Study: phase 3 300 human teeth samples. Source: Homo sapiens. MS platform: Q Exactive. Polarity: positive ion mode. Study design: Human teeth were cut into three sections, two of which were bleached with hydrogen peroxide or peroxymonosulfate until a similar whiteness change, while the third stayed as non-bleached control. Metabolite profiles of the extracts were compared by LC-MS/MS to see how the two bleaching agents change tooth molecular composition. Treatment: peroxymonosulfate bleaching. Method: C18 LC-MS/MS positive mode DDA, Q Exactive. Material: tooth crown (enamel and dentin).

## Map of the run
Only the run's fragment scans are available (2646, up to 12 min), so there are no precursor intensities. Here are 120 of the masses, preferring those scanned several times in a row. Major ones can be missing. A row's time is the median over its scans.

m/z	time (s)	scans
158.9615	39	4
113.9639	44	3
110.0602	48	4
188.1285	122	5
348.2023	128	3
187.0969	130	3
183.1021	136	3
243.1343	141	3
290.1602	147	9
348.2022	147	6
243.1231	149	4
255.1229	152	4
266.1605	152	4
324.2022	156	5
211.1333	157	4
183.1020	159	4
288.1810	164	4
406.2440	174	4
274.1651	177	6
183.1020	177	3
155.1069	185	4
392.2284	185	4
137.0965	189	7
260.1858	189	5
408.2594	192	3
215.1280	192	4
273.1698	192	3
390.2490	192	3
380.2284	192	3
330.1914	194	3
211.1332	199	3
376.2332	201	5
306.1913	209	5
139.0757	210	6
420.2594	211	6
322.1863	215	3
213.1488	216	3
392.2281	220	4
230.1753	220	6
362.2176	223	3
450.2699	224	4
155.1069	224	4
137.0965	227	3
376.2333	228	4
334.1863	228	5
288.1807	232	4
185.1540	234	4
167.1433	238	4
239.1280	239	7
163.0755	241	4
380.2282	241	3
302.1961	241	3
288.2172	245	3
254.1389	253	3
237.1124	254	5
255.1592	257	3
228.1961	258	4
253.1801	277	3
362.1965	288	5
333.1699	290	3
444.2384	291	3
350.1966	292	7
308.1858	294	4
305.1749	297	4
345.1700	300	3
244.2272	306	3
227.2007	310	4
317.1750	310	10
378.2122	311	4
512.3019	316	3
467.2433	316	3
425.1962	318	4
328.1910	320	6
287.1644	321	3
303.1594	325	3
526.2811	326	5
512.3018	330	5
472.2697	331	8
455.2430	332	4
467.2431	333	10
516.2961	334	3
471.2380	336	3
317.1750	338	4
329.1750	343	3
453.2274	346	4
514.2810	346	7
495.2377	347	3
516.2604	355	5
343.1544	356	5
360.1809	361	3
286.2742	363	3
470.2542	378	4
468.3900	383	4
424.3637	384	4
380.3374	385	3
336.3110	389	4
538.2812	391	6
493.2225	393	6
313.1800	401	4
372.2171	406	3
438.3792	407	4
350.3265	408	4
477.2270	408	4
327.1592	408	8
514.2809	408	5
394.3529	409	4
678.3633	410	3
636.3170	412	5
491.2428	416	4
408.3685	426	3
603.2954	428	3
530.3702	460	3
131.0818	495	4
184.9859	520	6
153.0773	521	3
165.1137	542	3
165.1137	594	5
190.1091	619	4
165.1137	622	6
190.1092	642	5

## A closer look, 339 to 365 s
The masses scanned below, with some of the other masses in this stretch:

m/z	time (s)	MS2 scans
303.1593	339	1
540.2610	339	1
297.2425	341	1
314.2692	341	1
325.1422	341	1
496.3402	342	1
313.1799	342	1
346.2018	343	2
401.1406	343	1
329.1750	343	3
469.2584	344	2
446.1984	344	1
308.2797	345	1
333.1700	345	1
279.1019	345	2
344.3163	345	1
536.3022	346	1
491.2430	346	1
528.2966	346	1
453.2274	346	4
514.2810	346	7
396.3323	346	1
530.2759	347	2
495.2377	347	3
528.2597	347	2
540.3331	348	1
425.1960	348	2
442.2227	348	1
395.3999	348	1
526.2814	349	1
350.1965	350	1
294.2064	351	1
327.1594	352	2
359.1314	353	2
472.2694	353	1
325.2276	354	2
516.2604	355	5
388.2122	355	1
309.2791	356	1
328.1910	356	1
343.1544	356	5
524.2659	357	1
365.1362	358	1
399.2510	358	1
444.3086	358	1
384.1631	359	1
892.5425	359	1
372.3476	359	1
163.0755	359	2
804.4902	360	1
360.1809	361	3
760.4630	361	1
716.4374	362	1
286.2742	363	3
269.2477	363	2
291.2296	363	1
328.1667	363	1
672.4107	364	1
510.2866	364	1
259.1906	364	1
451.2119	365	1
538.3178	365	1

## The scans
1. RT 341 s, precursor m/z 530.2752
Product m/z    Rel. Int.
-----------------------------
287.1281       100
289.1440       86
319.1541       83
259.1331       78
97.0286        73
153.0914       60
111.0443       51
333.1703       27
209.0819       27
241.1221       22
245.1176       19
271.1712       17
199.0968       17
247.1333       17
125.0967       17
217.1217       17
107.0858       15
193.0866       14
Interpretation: Tentative composition C29H40NO8+. Confidence 0.56.
Fragment ions:
  97.0286 C5H5O2+
  107.0858 C8H11+
  111.0443 C6H7O2+
  125.0967 C8H13O+
  153.0914 C9H13O2+
  193.0866 C11H13O3+
  199.0968 C10H15O4+
  209.0819 C11H13O4+
  241.1221 C16H17O2+
  245.1176 C15H17O3+
  247.1333 C15H19O3+
  259.1331 C16H19O3+
  287.1281 C17H19O4+
  289.1440 C17H21O4+
  319.1541 C18H23O5+
  333.1703 C19H25O5+ loss of C10H15NO3

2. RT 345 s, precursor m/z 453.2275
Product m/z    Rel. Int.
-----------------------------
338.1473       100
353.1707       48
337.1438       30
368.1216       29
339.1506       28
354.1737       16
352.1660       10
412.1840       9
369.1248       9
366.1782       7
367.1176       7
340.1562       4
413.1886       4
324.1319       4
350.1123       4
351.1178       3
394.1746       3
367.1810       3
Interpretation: Tentative composition C27H33O6+. This scan alone may not settle the call. Much of the strong signal is not assigned to this ion.

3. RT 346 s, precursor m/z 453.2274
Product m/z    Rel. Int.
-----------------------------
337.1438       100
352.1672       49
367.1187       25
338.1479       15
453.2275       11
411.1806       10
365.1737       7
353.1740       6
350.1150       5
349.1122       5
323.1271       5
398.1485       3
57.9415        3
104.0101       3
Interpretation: Ion C27H33O6+, likely [M+H]+ of C27H32O6; structure open. Confidence 0.89.
Fragment ions:
  337.1438 C21H21O4+ loss of C6H12O2
  352.1672 C22H24O4+•
  367.1187 C21H19O6+ loss of C6H14
  411.1806 C24H27O6+ loss of C3H6
  453.2275 C27H33O6+ (precursor)

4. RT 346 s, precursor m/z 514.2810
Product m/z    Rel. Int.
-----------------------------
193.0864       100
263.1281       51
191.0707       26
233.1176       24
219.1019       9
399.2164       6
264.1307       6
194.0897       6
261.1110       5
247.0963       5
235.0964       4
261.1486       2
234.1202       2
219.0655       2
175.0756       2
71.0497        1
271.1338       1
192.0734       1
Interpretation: Tentative composition C29H40NO7+. Another ion of the same compound would help confirm this. Confidence 0.66.
Fragment ions:
  191.0707 C11H11O3+
  193.0864 C11H13O3+
  219.1019 C13H15O3+
  233.1176 C14H17O3+
  247.0963 C14H15O4+
  263.1281 C15H19O4+
  399.2164 C24H31O5+ loss of C5H9NO2

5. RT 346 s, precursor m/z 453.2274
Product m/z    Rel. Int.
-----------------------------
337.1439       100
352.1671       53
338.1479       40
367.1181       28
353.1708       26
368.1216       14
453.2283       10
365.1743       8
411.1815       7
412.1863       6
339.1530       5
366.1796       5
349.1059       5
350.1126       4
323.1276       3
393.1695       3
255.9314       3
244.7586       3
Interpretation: Ion C27H33O6+, likely [M+H]+ of C27H32O6; structure open. Confidence 0.89.
Fragment ions:
  337.1439 C21H21O4+ loss of C6H12O2
  352.1671 C22H24O4+•
  367.1181 C21H19O6+ loss of C6H14
  411.1815 C24H27O6+ loss of C3H6
  453.2283 C27H33O6+ (precursor)

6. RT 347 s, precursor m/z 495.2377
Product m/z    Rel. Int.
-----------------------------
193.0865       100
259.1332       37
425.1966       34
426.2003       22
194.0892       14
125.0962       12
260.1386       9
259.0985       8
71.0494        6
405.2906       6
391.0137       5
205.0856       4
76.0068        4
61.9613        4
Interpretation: Low-mass fragments fit 125.0962 C8H13O+, 71.0494 C4H7O+. No formula scored well. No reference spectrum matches.

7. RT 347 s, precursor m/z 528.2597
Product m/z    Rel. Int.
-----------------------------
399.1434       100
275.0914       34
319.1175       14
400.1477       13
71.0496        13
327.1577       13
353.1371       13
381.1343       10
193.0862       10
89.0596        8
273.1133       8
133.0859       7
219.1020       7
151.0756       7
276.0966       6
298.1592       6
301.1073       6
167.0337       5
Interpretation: Ion formula C29H38NO8+; adduct and structure open. This scan alone may not settle the call.

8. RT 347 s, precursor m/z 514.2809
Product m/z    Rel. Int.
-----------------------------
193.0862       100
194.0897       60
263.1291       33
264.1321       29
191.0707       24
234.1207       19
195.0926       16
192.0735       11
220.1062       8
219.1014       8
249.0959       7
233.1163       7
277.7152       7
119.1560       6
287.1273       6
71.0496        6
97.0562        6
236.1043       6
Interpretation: Tentative composition C29H40NO7+. Another ion of the same compound would help confirm this. Confidence 0.52.
Fragment ions:
  71.0496 C4H7O+
  191.0707 C11H11O3+
  193.0862 C11H13O3+
  219.1014 C13H15O3+
  263.1291 C15H19O4+

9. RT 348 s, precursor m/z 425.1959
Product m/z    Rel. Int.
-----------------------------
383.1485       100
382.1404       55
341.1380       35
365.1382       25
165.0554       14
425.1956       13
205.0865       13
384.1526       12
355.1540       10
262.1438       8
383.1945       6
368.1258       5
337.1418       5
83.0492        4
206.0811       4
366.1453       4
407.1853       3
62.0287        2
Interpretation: Tentative composition C25H29O6+.

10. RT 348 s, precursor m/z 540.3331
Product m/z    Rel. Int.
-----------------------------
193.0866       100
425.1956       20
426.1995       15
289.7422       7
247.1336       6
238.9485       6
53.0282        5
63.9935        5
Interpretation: Formula candidates: C32H46NO6+ 0.53. Under C32H46NO6+: fragments: 425.1956 C25H29O6+, 247.1336 C15H19O3+, 193.0866 C11H13O3+. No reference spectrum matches.

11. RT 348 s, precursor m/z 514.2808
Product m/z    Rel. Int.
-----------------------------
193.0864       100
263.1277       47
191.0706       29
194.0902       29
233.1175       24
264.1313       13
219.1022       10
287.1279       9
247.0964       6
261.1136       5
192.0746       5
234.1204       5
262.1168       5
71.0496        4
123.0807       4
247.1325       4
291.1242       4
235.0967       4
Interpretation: Tentative composition C29H40NO7+. Another ion of the same compound would help confirm this. Confidence 0.63.
Fragment ions:
  71.0496 C4H7O+
  191.0706 C11H11O3+
  193.0864 C11H13O3+
  219.1022 C13H15O3+
  233.1175 C14H17O3+
  247.0964 C14H15O4+
  247.1325 C15H19O3+
  261.1136 C15H17O4+
  263.1277 C15H19O4+
  287.1279 C17H19O4+

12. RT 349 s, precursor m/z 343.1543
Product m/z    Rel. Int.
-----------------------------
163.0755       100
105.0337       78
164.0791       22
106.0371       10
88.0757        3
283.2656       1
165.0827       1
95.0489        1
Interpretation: [M+H]+ of C20H22O5; best candidate, uncertain: Di(propylene glycol) dibenzoate, CC(COCC(C)OC(=O)c1ccccc1)OC(=O)c1ccccc1. Confidence 0.61.
Fragment ions:
  105.0337 C7H5O+
  163.0755 C10H11O2+ loss of C10H12O3
Possible structures for C20H22O5 [M+H]+ (probability):
  0.61 Di(propylene glycol) dibenzoate, CC(COCC(C)OC(=O)c1ccccc1)OC(=O)c1ccccc1
  0.11 2-(2-benzoyloxypropoxy)propyl benzoate, CC(COC(=O)c1ccccc1)OCC(C)OC(=O)c1ccccc1
  0.10 3-(3-benzoyloxypropoxy)propyl benzoate, O=C(OCCCOCCCOC(=O)c1ccccc1)c1ccccc1
  0.09 2-(1-benzoyloxypropan-2-yloxy)propyl benzoate, CC(COC(=O)c1ccccc1)OC(C)COC(=O)c1ccccc1
  0.09 none of these

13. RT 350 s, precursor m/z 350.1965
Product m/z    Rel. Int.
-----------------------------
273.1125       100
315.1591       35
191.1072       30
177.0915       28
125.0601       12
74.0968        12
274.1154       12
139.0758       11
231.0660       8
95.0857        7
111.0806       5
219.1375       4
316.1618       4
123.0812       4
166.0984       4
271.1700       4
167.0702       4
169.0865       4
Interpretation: Ion C19H28NO5+, likely [M+NH4]+ of C19H24O5; structure open. Confidence 0.98.
Fragment ions:
  95.0857 C7H11+
  111.0806 C7H11O+
  125.0601 C7H9O2+
  139.0758 C8H11O2+
  177.0915 C11H13O2+ loss of C8H15NO3
  191.1072 C12H15O2+ loss of C7H13NO3
  219.1375 C14H19O2+ loss of C5H9NO3
  273.1125 C16H17O4+
  315.1591 C19H23O4+ loss of H2O + NH3

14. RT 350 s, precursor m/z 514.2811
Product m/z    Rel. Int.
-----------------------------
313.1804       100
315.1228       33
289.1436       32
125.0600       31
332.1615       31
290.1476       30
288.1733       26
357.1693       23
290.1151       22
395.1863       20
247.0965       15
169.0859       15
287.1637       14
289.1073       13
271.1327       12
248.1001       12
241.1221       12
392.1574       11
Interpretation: Tentative composition C29H40NO7+. Another ion of the same compound would help confirm this. Confidence 0.55.
Fragment ions:
  125.0600 C7H9O2+
  169.0859 C9H13O3+
  241.1221 C16H17O2+
  247.0965 C14H15O4+
  271.1327 C17H19O3+
  288.1733 C18H24O3+•
  289.1073 C16H17O5+
  289.1436 C17H21O4+
  290.1151 C16H18O5+•
  313.1804 C20H25O3+
  315.1228 C18H19O5+ loss of C11H21NO2
  395.1863 C24H27O5+ loss of C5H13NO2

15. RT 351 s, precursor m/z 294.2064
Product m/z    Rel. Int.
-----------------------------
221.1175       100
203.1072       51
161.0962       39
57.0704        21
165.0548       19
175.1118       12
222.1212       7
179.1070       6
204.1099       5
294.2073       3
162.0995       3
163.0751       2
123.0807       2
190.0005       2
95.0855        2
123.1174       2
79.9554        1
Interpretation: Ion formula C17H28NO3+; adduct and structure open. Confidence 1.00. Likely class: Benzene and substituted derivatives.
Fragment ions:
  57.0704 C4H9+
  161.0962 C11H13O+ loss of C6H15NO2
  165.0548 C9H9O3+ loss of C8H19N
  175.1118 C12H15O+ loss of C5H13NO2
  179.1070 C11H15O2+ loss of C6H13NO
  221.1175 C13H17O3+ loss of C4H11N
  294.2073 C17H28NO3+ (precursor)

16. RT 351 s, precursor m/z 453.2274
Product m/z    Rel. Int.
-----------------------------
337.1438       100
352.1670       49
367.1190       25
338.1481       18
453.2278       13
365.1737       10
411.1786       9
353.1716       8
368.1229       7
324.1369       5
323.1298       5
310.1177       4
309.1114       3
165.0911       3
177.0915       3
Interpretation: Ion C27H33O6+, likely [M+H]+ of C27H32O6; structure open. Confidence 0.89.
Fragment ions:
  337.1438 C21H21O4+ loss of C6H12O2
  352.1670 C22H24O4+•
  367.1190 C21H19O6+ loss of C6H14
  453.2278 C27H33O6+ (precursor)

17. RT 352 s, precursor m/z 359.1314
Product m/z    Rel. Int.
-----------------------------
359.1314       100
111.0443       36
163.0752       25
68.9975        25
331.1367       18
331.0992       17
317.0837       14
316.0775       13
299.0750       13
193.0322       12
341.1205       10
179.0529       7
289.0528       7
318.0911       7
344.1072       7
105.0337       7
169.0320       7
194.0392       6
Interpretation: Tentative composition C20H23O4S+. Confidence 0.64.
Fragment ions:
  68.9975 C3HO2+
  105.0337 C7H5O+
  111.0443 C6H7O2+
  163.0752 C10H11O2+ loss of C10H12O2S
  169.0320 C8H9O2S+ loss of C12H14O2
  179.0529 C10H11OS+ loss of C10H12O3
  193.0322 C10H9O2S+ loss of C10H14O2
  194.0392 C10H10O2S+•
  289.0528 C15H13O4S+ loss of C5H10
  299.0750 C17H15O3S+ loss of C3H8O
  316.0775 C17H16O4S+•
  331.1367 C19H23O3S+ loss of CO
  341.1205 C20H21O3S+ loss of H2O
  359.1314 C20H23O4S+ (precursor)

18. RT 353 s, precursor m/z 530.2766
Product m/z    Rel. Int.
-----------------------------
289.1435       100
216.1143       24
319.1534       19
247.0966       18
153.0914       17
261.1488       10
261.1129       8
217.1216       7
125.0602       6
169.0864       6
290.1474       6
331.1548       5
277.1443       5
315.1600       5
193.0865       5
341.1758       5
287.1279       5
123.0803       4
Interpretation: Low-mass fragments fit 169.0864 C9H13O3+, 153.0914 C9H13O2+, 125.0602 C7H9O2+. No formula scored well. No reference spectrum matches.

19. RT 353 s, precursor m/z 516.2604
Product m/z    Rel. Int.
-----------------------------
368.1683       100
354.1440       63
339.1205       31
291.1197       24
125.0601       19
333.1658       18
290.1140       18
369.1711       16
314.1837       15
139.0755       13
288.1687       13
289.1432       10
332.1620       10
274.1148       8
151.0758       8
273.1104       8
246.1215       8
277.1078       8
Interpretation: Low-mass fragments fit 151.0758 C9H11O2+, 125.0601 C7H9O2+. No formula scored well. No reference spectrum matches.

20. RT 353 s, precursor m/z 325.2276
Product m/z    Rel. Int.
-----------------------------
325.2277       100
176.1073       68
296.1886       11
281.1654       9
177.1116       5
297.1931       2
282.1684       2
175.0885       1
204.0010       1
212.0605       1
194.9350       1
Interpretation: Ion formula C21H29N2O+; adduct and structure open. Confidence 1.00.
Fragment ions:
  176.1073 C11H14NO+ loss of C10H15N
  281.1654 C18H21N2O+ loss of C3H8
  296.1886 C19H24N2O+•
  325.2277 C21H29N2O+ (precursor)

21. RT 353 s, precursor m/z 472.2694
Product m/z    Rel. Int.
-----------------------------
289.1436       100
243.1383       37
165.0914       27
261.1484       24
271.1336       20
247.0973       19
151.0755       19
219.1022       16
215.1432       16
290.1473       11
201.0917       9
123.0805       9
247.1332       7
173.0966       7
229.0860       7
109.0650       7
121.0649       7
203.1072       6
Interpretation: Ion C27H38NO6+, likely [M+NH4]+ of C27H34O6; structure open. Confidence 0.88.
Fragment ions:
  109.0650 C7H9O+
  121.0649 C8H9O+
  151.0755 C9H11O2+
  165.0914 C10H13O2+
  173.0966 C12H13O+
  201.0917 C13H13O2+
  203.1072 C13H15O2+
  215.1432 C15H19O+
  219.1022 C13H15O3+
  229.0860 C14H13O3+
  243.1383 C16H19O2+
  247.0973 C14H15O4+
  247.1332 C15H19O3+
  261.1484 C16H21O3+
  271.1336 C17H19O3+
  289.1436 C17H21O4+ loss of C10H17NO2

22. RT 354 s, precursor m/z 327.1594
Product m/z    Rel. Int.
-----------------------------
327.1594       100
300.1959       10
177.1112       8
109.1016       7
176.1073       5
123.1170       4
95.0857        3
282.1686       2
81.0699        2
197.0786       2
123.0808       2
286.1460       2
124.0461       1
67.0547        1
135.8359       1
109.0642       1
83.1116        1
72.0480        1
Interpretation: Tentative composition C20H23O4+. This scan alone may not settle the call.

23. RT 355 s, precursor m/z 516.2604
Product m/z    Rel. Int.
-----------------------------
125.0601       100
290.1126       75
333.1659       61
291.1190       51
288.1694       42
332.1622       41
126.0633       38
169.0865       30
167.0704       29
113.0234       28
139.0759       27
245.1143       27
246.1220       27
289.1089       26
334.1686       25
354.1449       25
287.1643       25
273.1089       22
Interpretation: Low-mass fragments fit 169.0865 C9H13O3+, 139.0759 C8H11O2+, 125.0601 C7H9O2+, 113.0234 C5H5O3+. No formula scored well. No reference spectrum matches.

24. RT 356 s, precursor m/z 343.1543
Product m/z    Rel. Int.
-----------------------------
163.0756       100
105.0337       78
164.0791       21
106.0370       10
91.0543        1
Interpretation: [M+H]+ of C20H22O5; best candidate, uncertain: Di(propylene glycol) dibenzoate, CC(COCC(C)OC(=O)c1ccccc1)OC(=O)c1ccccc1. Confidence 0.61.
Fragment ions:
  105.0337 C7H5O+
  163.0756 C10H11O2+ loss of C10H12O3
Possible structures for C20H22O5 [M+H]+ (probability):
  0.61 Di(propylene glycol) dibenzoate, CC(COCC(C)OC(=O)c1ccccc1)OC(=O)c1ccccc1
  0.11 2-(2-benzoyloxypropoxy)propyl benzoate, CC(COC(=O)c1ccccc1)OCC(C)OC(=O)c1ccccc1
  0.10 3-(3-benzoyloxypropoxy)propyl benzoate, O=C(OCCCOCCCOC(=O)c1ccccc1)c1ccccc1
  0.09 2-(1-benzoyloxypropan-2-yloxy)propyl benzoate, CC(COC(=O)c1ccccc1)OC(C)COC(=O)c1ccccc1
  0.09 none of these

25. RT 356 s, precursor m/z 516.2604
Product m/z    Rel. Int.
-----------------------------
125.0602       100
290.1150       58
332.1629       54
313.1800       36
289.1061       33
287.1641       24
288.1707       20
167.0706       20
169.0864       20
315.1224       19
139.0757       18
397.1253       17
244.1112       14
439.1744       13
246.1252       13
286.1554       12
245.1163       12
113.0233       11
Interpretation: Low-mass fragments fit 169.0864 C9H13O3+, 167.0706 C9H11O3+, 139.0757 C8H11O2+, 125.0602 C7H9O2+, 113.0233 C5H5O3+. No formula scored well. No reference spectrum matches.

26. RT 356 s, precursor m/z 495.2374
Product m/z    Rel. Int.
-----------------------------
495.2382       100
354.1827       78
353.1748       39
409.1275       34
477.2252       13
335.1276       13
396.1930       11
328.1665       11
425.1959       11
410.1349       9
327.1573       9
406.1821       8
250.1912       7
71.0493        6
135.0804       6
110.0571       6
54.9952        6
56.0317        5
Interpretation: Low-mass fragments fit 135.0804 C9H11O+, 71.0493 C4H7O+. Formula candidates: C28H32N4NaO3+ 0.12. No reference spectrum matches.

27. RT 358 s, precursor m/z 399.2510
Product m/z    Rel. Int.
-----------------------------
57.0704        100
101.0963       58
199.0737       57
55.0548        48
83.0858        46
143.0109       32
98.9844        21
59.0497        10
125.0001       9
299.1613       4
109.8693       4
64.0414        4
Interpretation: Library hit: Tri(butoxyethyl)phosphate; C18H39O7P; [M+H]+; CCCCOCCOP(=O)(OCCOCCCC)OCCOCCCC. Isomers are not excluded.
Fragment ions:
  55.0548 C4H7+
  57.0704 C4H9+
  59.0497 C3H7O+
  83.0858 C6H11+
  98.9844 H4O4P+
  101.0963 C6H13O+
  125.0001 C2H6O4P+
  143.0109 C2H8O5P+
  199.0737 C6H16O5P+

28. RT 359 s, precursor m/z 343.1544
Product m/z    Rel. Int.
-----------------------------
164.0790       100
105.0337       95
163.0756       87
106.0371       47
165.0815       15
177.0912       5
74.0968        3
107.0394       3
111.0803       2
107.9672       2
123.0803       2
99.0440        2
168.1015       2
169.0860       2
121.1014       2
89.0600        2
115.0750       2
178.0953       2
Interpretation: [M+H]+ of C20H22O5; best candidate, uncertain: Di(propylene glycol) dibenzoate, CC(COCC(C)OC(=O)c1ccccc1)OC(=O)c1ccccc1. Confidence 0.58. Likely class: Benzene and substituted derivatives.
Fragment ions:
  105.0337 C7H5O+
  163.0756 C10H11O2+ loss of C10H12O3
  177.0912 C11H13O2+ loss of C9H10O3
Possible structures for C20H22O5 [M+H]+ (probability):
  0.58 Di(propylene glycol) dibenzoate, CC(COCC(C)OC(=O)c1ccccc1)OC(=O)c1ccccc1
  0.11 2-(2-benzoyloxypropoxy)propyl benzoate, CC(COC(=O)c1ccccc1)OCC(C)OC(=O)c1ccccc1
  0.10 3-(3-benzoyloxypropoxy)propyl benzoate, O=C(OCCCOCCCOC(=O)c1ccccc1)c1ccccc1
  0.09 2-(1-benzoyloxypropan-2-yloxy)propyl benzoate, CC(COC(=O)c1ccccc1)OC(C)COC(=O)c1ccccc1
  0.12 none of these

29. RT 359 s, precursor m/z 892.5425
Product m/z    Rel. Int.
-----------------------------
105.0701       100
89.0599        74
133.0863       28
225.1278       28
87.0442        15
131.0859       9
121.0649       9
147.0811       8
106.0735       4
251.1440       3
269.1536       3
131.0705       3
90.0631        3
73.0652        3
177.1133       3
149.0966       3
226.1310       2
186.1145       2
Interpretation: Ion C48H78NO14+, likely [M+NH4]+ of C48H74O14; structure open. Confidence 0.95.
Fragment ions:
  87.0442 C4H7O2+
  105.0701 C8H9+
  121.0649 C8H9O+
  131.0859 C10H11+
  147.0811 C10H11O+
  225.1278 C16H17O+

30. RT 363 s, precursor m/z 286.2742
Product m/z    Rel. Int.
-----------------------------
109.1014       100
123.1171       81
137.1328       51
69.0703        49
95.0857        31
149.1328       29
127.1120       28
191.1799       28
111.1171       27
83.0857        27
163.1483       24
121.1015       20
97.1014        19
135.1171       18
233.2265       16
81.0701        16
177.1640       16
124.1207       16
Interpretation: Ion C17H36NO2+, likely [M+NH4]+ of C17H32O2; structure open. Confidence 0.96.
Fragment ions:
  69.0703 C5H9+
  81.0701 C6H9+
  83.0857 C6H11+
  95.0857 C7H11+
  97.1014 C7H13+ loss of C10H23NO2
  109.1014 C8H13+
  111.1171 C8H15+ loss of C9H21NO2
  121.1015 C9H13+
  123.1171 C9H15+
  127.1120 C8H15O+ loss of C9H21NO
  135.1171 C10H15+
  137.1328 C10H17+
  149.1328 C11H17+
  191.1799 C14H23+
  233.2265 C17H29+ loss of 2 H2O + NH3

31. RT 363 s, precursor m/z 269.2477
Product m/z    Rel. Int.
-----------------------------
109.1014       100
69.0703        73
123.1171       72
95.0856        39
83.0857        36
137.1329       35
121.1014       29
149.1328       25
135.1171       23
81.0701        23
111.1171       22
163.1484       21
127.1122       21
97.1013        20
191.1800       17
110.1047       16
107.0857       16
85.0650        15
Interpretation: Elutes with scan 30, and together they fit one molecule, C17H32O2, as [M+NH4]+ there and [M+H]+ here. The ion is then C17H33O2+.
Fragment ions:
  69.0703 C5H9+
  81.0701 C6H9+ loss of C11H24O2
  83.0857 C6H11+ loss of C11H22O2
  85.0650 C5H9O+ loss of C12H24O
  95.0856 C7H11+ loss of C10H22O2
  97.1013 C7H13+ loss of C10H20O2
  107.0857 C8H11+
  109.1014 C8H13+ loss of C9H20O2
  111.1171 C8H15+ loss of C9H18O2
  121.1014 C9H13+
  123.1171 C9H15+ loss of C8H18O2
  127.1122 C8H15O+ loss of C9H18O
  135.1171 C10H15+
  137.1329 C10H17+ loss of C7H16O2
  191.1800 C14H23+
Possible structures for C17H32O2 [M+H]+ (probability):
  0.16 CC(O)CC1C(C)(O)CCC2C(C)(C)CCCC21C
  0.84 none of these

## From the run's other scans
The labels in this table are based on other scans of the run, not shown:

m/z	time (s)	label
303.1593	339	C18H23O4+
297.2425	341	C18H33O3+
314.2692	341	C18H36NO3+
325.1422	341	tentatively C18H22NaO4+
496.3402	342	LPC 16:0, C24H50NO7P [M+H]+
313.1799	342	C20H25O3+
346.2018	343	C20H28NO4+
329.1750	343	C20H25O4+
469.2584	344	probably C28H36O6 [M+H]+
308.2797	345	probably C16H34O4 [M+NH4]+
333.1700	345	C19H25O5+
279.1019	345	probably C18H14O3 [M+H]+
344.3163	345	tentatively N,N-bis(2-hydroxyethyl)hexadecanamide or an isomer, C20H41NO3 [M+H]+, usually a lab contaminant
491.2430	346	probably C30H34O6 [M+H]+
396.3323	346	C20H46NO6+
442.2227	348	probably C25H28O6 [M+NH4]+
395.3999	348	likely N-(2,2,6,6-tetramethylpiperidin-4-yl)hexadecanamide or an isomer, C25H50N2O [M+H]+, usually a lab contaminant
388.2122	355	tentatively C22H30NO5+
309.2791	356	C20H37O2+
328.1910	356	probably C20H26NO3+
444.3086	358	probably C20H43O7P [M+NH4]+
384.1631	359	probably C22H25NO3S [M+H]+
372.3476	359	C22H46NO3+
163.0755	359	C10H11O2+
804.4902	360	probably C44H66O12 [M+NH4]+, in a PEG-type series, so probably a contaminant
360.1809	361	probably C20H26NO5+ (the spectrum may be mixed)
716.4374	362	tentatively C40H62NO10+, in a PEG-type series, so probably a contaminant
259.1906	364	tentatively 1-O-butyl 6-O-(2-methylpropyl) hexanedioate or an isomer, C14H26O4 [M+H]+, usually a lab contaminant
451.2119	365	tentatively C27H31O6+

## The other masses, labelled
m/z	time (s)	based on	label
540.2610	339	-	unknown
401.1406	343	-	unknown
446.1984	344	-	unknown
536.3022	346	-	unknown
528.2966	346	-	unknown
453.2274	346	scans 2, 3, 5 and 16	probably C27H32O6 [M+H]+
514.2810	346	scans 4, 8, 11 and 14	tentatively C29H40NO7+
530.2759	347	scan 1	tentatively C29H40NO8+
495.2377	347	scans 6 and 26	unknown
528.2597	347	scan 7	probably C29H38NO8+
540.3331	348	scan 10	unknown
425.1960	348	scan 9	tentatively C25H29O6+
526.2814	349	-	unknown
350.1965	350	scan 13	probably C19H24O5 [M+NH4]+
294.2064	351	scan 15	C17H28NO3+
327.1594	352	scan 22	tentatively C20H23O4+
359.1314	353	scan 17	tentatively C20H23O4S+
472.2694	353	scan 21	probably C27H34O6 [M+NH4]+
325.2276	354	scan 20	C21H29N2O+
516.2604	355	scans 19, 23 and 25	unknown
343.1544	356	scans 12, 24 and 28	tentatively Di(propylene glycol) dibenzoate, C20H22O5 [M+H]+, usually a lab contaminant
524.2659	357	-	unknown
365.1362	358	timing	probably [M+Na]+ of the molecule that gives 343.1544 (tentatively Di(propylene glycol) dibenzoate), usually a lab contaminant
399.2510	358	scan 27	putatively Tri(butoxyethyl)phosphate, C18H39O7P [M+H]+, usually a lab contaminant
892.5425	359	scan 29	probably C48H74O14 [M+NH4]+, in a PEG-type series, so probably a contaminant
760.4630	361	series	probably an ethoxylated polymer, one of a series 44.026 Da apart in neutral mass
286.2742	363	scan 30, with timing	probably [M+NH4]+ of the molecule that gives 269.2477 (C17H32O2)
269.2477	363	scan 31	probably C17H32O2 [M+H]+
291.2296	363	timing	probably [M+Na]+ of the molecule that gives 269.2477 (C17H32O2)
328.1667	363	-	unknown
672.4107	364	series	probably an ethoxylated polymer, one of a series 44.026 Da apart in neutral mass
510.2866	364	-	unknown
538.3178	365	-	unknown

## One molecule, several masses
- At 356 s, 2 masses probably come from one molecule, tentatively Di(propylene glycol) dibenzoate (C20H22O5), usually a lab contaminant: 343.1544 [M+H]+ and 365.1362 [M+Na]+.
- At 363 s, 3 masses probably come from one molecule, C17H32O2: 269.2477 [M+H]+, 291.2296 [M+Na]+ and 286.2742 [M+NH4]+.